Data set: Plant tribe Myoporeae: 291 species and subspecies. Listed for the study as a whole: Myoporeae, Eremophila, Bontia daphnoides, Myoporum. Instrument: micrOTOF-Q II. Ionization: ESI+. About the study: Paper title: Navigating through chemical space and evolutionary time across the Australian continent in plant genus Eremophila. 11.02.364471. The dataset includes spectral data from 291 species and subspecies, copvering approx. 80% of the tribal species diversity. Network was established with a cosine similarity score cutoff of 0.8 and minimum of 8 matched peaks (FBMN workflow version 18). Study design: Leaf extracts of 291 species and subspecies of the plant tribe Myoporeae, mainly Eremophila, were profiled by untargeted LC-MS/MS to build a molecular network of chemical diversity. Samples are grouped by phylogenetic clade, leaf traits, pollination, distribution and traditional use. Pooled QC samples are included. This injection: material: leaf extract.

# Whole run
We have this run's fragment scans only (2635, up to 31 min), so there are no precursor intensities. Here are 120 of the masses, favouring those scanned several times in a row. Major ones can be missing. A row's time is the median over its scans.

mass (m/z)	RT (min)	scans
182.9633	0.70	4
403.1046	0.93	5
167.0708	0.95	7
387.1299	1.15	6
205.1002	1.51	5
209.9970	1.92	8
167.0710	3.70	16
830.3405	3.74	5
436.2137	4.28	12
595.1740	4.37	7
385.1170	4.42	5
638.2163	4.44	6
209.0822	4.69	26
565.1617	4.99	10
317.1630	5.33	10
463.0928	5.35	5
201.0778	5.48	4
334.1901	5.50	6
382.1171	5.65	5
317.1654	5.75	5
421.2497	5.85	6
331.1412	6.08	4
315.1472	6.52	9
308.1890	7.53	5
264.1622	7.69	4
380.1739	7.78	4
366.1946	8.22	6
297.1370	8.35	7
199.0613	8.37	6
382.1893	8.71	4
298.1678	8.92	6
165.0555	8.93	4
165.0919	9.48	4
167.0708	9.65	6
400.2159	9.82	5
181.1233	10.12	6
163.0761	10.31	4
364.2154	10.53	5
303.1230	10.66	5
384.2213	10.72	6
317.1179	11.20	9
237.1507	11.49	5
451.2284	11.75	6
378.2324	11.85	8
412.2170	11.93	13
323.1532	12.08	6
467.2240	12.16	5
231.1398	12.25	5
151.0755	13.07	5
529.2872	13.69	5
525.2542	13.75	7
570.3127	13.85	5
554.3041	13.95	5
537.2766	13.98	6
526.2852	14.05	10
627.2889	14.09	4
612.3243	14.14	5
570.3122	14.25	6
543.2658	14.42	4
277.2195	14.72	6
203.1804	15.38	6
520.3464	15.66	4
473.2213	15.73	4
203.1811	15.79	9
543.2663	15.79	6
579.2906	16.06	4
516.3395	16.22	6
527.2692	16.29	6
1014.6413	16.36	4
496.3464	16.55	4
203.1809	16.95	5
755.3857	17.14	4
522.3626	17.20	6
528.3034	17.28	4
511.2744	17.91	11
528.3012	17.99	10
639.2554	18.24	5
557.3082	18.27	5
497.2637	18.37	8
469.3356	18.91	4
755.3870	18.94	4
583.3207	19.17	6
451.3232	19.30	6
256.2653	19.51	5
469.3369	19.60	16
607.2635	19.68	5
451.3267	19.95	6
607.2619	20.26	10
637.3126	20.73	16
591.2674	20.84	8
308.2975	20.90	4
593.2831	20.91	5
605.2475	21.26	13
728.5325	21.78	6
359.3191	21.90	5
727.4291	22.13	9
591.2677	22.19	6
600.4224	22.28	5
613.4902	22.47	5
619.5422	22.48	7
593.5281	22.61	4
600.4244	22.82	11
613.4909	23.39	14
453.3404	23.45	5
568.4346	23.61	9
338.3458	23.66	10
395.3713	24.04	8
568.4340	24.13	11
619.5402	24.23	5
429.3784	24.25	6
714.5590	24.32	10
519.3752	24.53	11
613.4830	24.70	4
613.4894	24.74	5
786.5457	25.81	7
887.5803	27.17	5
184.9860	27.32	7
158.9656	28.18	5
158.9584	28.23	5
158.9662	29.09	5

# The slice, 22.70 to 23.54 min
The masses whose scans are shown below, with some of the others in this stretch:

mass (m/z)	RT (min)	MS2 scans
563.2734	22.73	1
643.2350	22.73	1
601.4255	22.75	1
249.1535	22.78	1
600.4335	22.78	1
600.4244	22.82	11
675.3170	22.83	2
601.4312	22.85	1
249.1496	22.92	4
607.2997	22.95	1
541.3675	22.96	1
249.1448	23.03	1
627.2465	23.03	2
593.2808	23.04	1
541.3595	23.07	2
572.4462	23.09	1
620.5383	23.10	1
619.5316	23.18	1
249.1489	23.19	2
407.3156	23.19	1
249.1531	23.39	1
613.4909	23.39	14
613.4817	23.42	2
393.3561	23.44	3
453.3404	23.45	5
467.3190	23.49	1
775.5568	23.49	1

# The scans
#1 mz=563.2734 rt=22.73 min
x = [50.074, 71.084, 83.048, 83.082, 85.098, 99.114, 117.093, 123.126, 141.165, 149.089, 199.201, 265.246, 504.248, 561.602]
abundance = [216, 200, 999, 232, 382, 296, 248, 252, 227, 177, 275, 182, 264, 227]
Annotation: Fragments with one fitting formula: 141.165 C10H21+, 71.084 C5H11+.

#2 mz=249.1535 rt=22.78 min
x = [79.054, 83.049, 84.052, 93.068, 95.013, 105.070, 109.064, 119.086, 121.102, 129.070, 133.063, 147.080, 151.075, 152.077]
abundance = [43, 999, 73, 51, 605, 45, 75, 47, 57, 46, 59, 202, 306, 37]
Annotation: Not annotated.

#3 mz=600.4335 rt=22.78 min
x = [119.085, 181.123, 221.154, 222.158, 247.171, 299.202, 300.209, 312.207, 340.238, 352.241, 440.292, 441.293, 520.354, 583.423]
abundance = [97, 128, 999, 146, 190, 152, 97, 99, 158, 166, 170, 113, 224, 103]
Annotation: Fragments with one fitting formula: 119.085 C9H11+.

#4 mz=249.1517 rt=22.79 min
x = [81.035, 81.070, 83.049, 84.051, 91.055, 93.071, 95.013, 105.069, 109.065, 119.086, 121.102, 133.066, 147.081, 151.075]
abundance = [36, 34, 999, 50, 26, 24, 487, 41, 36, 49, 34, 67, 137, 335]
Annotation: C15H21O3+; most likely C15H20O3 as [M+H]+. No structure assigned.
Ranked candidates for C15H20O3 [M+H]+:
Dehydrongaione, CC(C)=CC(=O)CC1(C)CCC(c2ccoc2)O1 0.15
1-(furan-3-yl)-4,8-dimethylnon-7-ene-1,6-dione, CC(C)=CC(=O)CC(C)CCC(=O)c1ccoc1 0.15
CC(C)=CC(=O)C1C(C)CCC1(O)c1ccoc1 0.05
something else 0.65
Assigned peaks:
83.049 = C5H7O+
95.013 = C5H3O2+
105.069 = C8H9+
119.086 = C9H11+
133.066 = C9H9O+
147.081 = C10H11O+
151.075 = C9H11O2+

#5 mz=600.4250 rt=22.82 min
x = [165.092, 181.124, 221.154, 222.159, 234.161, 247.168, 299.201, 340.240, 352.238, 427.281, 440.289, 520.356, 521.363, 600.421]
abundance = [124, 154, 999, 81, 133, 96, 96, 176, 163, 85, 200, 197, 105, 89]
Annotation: Formula candidates: C36H58NO6+, score 0.08.

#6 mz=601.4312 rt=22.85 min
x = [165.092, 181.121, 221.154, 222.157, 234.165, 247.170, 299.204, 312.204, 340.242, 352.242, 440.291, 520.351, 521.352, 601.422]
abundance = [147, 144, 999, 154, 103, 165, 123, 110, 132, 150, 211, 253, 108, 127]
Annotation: Best ion formula, uncertain: C40H57O4+.
Ranked candidates for C40H56O4 [M+H]+:
9'-cis-neoxanthin, CC(C=C=C1C(C)(C)CC(O)CC1(C)O)=CC=CC(C)=CC=CC=C(C)C=CC=C(C)C=CC12OC1(C)CC(O)CC2(C)C 0.25
CC(C=CC=C(C)C=CC1C(C)(C)CC(=O)CC1(C)O)=CC=CC=C(C)C=CC=C(C)C=CC1C(C)(C)CC(=O)CC1(C)O 0.03
something else 0.72
Assigned peaks:
165.092 = C10H13O2+
181.121 = C11H17O2+
221.154 = C14H21O2+
247.170 = C16H23O2+

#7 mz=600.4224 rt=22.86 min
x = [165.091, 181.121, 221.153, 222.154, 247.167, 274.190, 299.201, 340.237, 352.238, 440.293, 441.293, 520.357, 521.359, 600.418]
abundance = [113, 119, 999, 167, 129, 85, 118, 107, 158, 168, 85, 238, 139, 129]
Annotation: Formula candidates: C36H59NO4P+, score 0.09.

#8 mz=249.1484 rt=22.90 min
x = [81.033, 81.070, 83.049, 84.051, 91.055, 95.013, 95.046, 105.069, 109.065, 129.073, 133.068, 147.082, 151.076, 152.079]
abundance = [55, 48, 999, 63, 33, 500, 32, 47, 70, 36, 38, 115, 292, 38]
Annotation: C15H21O3+; most likely C15H20O3 as [M+H]+. No structure assigned.
Ranked candidates for C15H20O3 [M+H]+:
Dehydrongaione, CC(C)=CC(=O)CC1(C)CCC(c2ccoc2)O1 0.24
1-(furan-3-yl)-4,8-dimethylnon-7-ene-1,6-dione, CC(C)=CC(=O)CC(C)CCC(=O)c1ccoc1 0.08
CC(C)=CC(=O)C1C(C)CCC1(O)c1ccoc1 0.07
something else 0.61
Assigned peaks:
81.033 = C5H5O+
81.070 = C6H9+
83.049 = C5H7O+
95.013 = C5H3O2+
105.069 = C8H9+
109.065 = C7H9O+
151.076 = C9H11O2+

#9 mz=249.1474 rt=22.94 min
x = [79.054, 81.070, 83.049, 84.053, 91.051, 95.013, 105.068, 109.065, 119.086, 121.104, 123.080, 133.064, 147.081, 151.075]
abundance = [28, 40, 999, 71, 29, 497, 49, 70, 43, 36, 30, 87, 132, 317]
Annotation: C15H21O3+; most likely C15H20O3 as [M+H]+. No structure assigned.
Ranked candidates for C15H20O3 [M+H]+:
Dehydrongaione, CC(C)=CC(=O)CC1(C)CCC(c2ccoc2)O1 0.24
1-(furan-3-yl)-4,8-dimethylnon-7-ene-1,6-dione, CC(C)=CC(=O)CC(C)CCC(=O)c1ccoc1 0.08
CC(C)=CC(=O)C1C(C)CCC1(O)c1ccoc1 0.07
something else 0.61
Assigned peaks:
83.049 = C5H7O+
95.013 = C5H3O2+
109.065 = C7H9O+
119.086 = C9H11+
133.064 = C9H9O+
147.081 = C10H11O+
151.075 = C9H11O2+

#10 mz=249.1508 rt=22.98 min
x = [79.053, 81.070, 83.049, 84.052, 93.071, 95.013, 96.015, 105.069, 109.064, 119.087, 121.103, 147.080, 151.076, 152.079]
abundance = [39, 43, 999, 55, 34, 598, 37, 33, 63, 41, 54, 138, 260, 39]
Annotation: C15H21O3+; most likely C15H20O3 as [M+H]+. No structure assigned.
Ranked candidates for C15H20O3 [M+H]+:
Dehydrongaione, CC(C)=CC(=O)CC1(C)CCC(c2ccoc2)O1 0.24
1-(furan-3-yl)-4,8-dimethylnon-7-ene-1,6-dione, CC(C)=CC(=O)CC(C)CCC(=O)c1ccoc1 0.08
CC(C)=CC(=O)C1C(C)CCC1(O)c1ccoc1 0.07
something else 0.61
Assigned peaks:
81.070 = C6H9+
83.049 = C5H7O+
95.013 = C5H3O2+
109.064 = C7H9O+
119.087 = C9H11+
147.080 = C10H11O+
151.076 = C9H11O2+

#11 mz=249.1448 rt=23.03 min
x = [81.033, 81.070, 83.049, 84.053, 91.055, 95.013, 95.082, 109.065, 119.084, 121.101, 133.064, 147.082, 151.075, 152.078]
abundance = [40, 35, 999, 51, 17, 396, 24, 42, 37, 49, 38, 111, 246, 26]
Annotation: Formula candidates: C10H21N2O5+, score 0.16.

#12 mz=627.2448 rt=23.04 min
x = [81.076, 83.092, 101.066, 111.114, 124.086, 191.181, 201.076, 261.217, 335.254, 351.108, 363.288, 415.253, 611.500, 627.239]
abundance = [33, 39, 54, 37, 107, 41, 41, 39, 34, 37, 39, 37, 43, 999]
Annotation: Not annotated.

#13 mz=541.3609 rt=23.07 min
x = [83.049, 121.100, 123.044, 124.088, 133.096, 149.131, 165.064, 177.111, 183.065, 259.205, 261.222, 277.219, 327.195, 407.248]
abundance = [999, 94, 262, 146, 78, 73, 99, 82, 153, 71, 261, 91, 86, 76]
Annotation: No confident match or formula.

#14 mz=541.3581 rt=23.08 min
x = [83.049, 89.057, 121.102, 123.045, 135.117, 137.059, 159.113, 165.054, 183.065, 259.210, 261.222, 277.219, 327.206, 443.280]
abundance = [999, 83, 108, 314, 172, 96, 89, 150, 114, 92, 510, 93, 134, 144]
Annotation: Fragments with one fitting formula: 135.117 C10H15+, 121.102 C9H13+.

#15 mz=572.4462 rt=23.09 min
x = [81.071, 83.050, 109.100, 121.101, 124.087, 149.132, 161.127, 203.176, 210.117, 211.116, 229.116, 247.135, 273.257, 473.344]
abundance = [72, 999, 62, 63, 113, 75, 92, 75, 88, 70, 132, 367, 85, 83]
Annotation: Fragments with one fitting formula: 121.101 C9H13+, 81.071 C6H9+.

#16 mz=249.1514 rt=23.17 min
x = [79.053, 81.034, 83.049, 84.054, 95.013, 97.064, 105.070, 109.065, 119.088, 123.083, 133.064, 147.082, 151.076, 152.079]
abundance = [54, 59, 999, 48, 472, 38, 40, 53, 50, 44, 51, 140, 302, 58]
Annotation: C15H21O3+; most likely C15H20O3 as [M+H]+. No structure assigned.
Ranked candidates for C15H20O3 [M+H]+:
Dehydrongaione, CC(C)=CC(=O)CC1(C)CCC(c2ccoc2)O1 0.15
1-(furan-3-yl)-4,8-dimethylnon-7-ene-1,6-dione, CC(C)=CC(=O)CC(C)CCC(=O)c1ccoc1 0.15
CC(C)=CC(=O)C1C(C)CCC1(O)c1ccoc1 0.05
something else 0.65
Assigned peaks:
79.053 = C6H7+
81.034 = C5H5O+
83.049 = C5H7O+
95.013 = C5H3O2+
109.065 = C7H9O+
133.064 = C9H9O+
151.076 = C9H11O2+

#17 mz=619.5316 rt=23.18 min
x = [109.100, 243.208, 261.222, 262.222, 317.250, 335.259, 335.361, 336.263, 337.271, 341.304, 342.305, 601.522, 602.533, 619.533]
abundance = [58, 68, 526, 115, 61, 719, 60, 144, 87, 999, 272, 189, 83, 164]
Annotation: C39H71O5+; most likely C39H70O5 as [M+H]+. No structure assigned.
Assigned peaks:
109.100 = C8H13+
243.208 = C18H27+
261.222 = C18H29O+
335.259 = C21H35O3+
337.271 = C21H37O3+
341.304 = C21H41O3+
601.522 = C39H69O4+
619.533 = C39H71O5+ precursor

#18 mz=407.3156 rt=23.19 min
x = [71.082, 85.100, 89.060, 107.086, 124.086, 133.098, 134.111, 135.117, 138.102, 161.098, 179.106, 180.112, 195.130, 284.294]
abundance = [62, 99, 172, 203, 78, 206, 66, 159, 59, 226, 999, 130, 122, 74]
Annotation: C25H43O4+; most likely C25H42O4 as [M+H]+. No structure assigned. This scan alone may not settle the call.
Ranked candidates for C25H42O4 [M+H]+:
CCCCCCCCCCCCCC(=O)OC1CC(C)(C)C2=CC(=O)OC2(C)C1 (in silico) 0.15
something else 0.85
Assigned peaks:
85.100 = C6H13+
107.086 = C8H11+
135.117 = C10H15+
179.106 = C11H15O2+

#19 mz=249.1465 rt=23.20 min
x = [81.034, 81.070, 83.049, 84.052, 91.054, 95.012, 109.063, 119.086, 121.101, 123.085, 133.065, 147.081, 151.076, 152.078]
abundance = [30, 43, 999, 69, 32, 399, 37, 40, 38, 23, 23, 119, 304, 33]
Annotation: Formula candidates: C10H21N2O5+, score 0.14.

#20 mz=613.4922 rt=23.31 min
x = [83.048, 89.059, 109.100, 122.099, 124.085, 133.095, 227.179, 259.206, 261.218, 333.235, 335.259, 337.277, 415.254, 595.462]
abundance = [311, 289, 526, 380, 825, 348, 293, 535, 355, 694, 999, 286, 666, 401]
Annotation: Best ion formula, uncertain: C39H65O5+. This scan alone may not settle the call.

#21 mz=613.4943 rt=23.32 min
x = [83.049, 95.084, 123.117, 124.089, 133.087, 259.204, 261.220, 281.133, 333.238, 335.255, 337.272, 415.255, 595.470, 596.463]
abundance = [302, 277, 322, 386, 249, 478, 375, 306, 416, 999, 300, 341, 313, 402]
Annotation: Precursor loses NH3 to 596.463. Fragments with one fitting formula: 123.117 C9H15+.

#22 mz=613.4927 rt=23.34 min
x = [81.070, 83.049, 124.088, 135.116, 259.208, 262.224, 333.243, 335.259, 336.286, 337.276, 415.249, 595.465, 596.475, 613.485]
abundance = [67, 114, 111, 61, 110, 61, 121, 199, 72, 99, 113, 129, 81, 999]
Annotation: C39H65O5+; most likely C39H64O5 as [M+H]+. No structure assigned. This scan alone may not settle the call.
Assigned peaks:
81.070 = C6H9+
83.049 = C5H7O+
135.116 = C10H15+
333.243 = C21H33O3+
335.259 = C21H35O3+
337.276 = C21H37O3+
415.249 = C25H35O5+
595.465 = C39H63O4+
613.485 = C39H65O5+ precursor

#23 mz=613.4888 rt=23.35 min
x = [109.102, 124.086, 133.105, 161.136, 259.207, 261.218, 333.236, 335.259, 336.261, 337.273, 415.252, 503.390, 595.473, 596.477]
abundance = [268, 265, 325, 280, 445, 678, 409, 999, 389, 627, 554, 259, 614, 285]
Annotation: Best ion formula, uncertain: C39H65O5+.

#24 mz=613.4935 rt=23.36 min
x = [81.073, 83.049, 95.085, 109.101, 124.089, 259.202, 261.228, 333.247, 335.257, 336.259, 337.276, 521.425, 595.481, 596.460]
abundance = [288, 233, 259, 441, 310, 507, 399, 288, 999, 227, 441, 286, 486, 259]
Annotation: Precursor loses NH3 to 596.460, H2O to 595.481. Formula candidates: C33H65N4O6+, score 0.13.

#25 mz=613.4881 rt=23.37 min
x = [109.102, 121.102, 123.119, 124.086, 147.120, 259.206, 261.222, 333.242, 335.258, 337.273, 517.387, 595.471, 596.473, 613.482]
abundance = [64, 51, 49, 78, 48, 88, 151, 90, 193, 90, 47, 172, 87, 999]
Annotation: C39H65O5+; most likely C39H64O5 as [M+H]+. No structure assigned.
Assigned peaks:
109.102 = C8H13+
121.102 = C9H13+
259.206 = C18H27O+
261.222 = C18H29O+
333.242 = C21H33O3+
335.258 = C21H35O3+
337.273 = C21H37O3+
517.387 = C32H53O5+
595.471 = C39H63O4+
613.482 = C39H65O5+ precursor

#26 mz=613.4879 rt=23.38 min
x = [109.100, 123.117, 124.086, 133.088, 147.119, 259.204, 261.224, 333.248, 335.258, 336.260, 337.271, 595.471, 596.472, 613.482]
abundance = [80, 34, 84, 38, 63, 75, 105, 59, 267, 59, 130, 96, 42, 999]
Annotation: C39H65O5+; most likely C39H64O5 as [M+H]+. No structure assigned.
Assigned peaks:
109.100 = C8H13+
123.117 = C9H15+
259.204 = C18H27O+
335.258 = C21H35O3+
337.271 = C21H37O3+
595.471 = C39H63O4+
613.482 = C39H65O5+ precursor

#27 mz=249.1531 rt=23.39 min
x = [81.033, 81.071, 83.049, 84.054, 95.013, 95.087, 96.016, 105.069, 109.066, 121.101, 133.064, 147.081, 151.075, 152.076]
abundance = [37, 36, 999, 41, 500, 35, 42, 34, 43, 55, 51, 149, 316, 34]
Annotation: C15H21O3+; most likely C15H20O3 as [M+H]+. No structure assigned.
Ranked candidates for C15H20O3 [M+H]+:
Dehydrongaione, CC(C)=CC(=O)CC1(C)CCC(c2ccoc2)O1 0.15
1-(furan-3-yl)-4,8-dimethylnon-7-ene-1,6-dione, CC(C)=CC(=O)CC(C)CCC(=O)c1ccoc1 0.15
CC(C)=CC(=O)C1C(C)CCC1(O)c1ccoc1 0.05
something else 0.65
Assigned peaks:
83.049 = C5H7O+
95.013 = C5H3O2+
109.066 = C7H9O+
121.101 = C9H13+
133.064 = C9H9O+
147.081 = C10H11O+
151.075 = C9H11O2+

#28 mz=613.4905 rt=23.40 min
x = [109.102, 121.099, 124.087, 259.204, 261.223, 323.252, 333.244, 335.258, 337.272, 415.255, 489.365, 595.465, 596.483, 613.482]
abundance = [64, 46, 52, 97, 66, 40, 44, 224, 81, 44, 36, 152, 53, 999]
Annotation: C39H65O5+; most likely C39H64O5 as [M+H]+. No structure assigned. This scan alone may not settle the call.
Assigned peaks:
109.102 = C8H13+
259.204 = C18H27O+
261.223 = C18H29O+
333.244 = C21H33O3+
335.258 = C21H35O3+
337.272 = C21H37O3+
595.465 = C39H63O4+
613.482 = C39H65O5+ precursor

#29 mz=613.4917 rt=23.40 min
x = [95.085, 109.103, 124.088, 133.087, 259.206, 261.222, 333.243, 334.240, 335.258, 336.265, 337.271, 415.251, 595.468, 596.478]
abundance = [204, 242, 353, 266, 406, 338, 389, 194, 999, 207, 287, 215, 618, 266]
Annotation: C39H65O5+; most likely C39H64O5 as [M+H]+. No structure assigned. This scan alone may not settle the call.
Assigned peaks:
95.085 = C7H11+
259.206 = C18H27O+
261.222 = C18H29O+
333.243 = C21H33O3+
335.258 = C21H35O3+
337.271 = C21H37O3+
415.251 = C25H35O5+
595.468 = C39H63O4+

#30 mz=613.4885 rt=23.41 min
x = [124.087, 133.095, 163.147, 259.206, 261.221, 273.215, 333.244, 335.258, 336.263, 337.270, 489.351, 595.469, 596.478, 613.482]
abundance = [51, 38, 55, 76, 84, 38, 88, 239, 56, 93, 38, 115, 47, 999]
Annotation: Best ion formula, uncertain: C39H65O5+.
Assigned peaks:
163.147 = C12H19+
259.206 = C18H27O+
261.221 = C18H29O+
333.244 = C21H33O3+
335.258 = C21H35O3+
337.270 = C21H37O3+
595.469 = C39H63O4+
613.482 = C39H65O5+ precursor

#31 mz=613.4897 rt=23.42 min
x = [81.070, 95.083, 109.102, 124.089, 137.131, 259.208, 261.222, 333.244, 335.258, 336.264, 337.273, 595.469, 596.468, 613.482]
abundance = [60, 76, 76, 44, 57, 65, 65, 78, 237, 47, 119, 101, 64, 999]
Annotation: Best ion formula, uncertain: C39H65O5+.
Assigned peaks:
81.070 = C6H9+
109.102 = C8H13+
137.131 = C10H17+
261.222 = C18H29O+
333.244 = C21H33O3+
335.258 = C21H35O3+
337.273 = C21H37O3+
595.469 = C39H63O4+
613.482 = C39H65O5+ precursor

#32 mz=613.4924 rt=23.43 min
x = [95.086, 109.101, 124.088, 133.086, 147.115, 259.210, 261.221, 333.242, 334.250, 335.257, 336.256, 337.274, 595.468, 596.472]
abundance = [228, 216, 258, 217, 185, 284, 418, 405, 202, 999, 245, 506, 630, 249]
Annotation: C39H65O5+; most likely C39H64O5 as [M+H]+. No structure assigned. This scan alone may not settle the call.
Assigned peaks:
95.086 = C7H11+
109.101 = C8H13+
147.115 = C11H15+
261.221 = C18H29O+
333.242 = C21H33O3+
335.257 = C21H35O3+
337.274 = C21H37O3+
595.468 = C39H63O4+

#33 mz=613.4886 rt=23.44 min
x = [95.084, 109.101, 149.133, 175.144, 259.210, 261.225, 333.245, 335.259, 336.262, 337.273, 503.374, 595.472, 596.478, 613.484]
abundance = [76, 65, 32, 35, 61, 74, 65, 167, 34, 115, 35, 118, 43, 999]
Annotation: Best ion formula, uncertain: C39H65O5+.
Assigned peaks:
95.084 = C7H11+
109.101 = C8H13+
149.133 = C11H17+
333.245 = C21H33O3+
335.259 = C21H35O3+
337.273 = C21H37O3+
503.374 = C31H51O5+
595.472 = C39H63O4+
613.484 = C39H65O5+ precursor

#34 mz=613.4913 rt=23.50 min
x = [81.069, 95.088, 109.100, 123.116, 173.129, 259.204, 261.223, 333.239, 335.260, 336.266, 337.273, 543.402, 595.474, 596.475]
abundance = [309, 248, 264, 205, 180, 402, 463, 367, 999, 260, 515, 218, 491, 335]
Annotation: Best ion formula, uncertain: C39H65O5+.
Assigned peaks:
81.069 = C6H9+
109.100 = C8H13+
123.116 = C9H15+
259.204 = C18H27O+
261.223 = C18H29O+
333.239 = C21H33O3+
335.260 = C21H35O3+
337.273 = C21H37O3+
543.402 = C34H55O5+
595.474 = C39H63O4+

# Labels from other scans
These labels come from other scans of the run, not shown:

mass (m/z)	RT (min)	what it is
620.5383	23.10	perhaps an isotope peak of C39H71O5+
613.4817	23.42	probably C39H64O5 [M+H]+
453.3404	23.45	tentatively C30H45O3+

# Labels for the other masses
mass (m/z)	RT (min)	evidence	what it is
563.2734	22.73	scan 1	unlabelled
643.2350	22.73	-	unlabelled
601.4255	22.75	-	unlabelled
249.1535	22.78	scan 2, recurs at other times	unlabelled (perhaps background, or a peak's tail)
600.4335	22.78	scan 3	unlabelled
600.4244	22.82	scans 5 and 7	unlabelled
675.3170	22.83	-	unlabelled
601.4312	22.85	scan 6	tentatively C40H57O4+
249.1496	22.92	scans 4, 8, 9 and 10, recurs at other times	probably C15H20O3 [M+H]+ (perhaps background, or a peak's tail)
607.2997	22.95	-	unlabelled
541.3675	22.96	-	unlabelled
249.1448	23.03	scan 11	unlabelled
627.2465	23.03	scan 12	unlabelled
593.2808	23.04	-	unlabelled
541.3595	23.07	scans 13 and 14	unlabelled
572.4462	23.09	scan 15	unlabelled
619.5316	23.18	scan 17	probably C39H70O5 [M+H]+
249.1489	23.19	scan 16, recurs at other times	probably C15H20O3 [M+H]+ (perhaps background, or a peak's tail)
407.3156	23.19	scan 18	probably C25H42O4 [M+H]+
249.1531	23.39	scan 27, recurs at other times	probably C15H20O3 [M+H]+ (perhaps background, or a peak's tail)
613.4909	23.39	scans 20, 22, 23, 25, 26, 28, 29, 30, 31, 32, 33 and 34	probably C39H64O5 [M+H]+
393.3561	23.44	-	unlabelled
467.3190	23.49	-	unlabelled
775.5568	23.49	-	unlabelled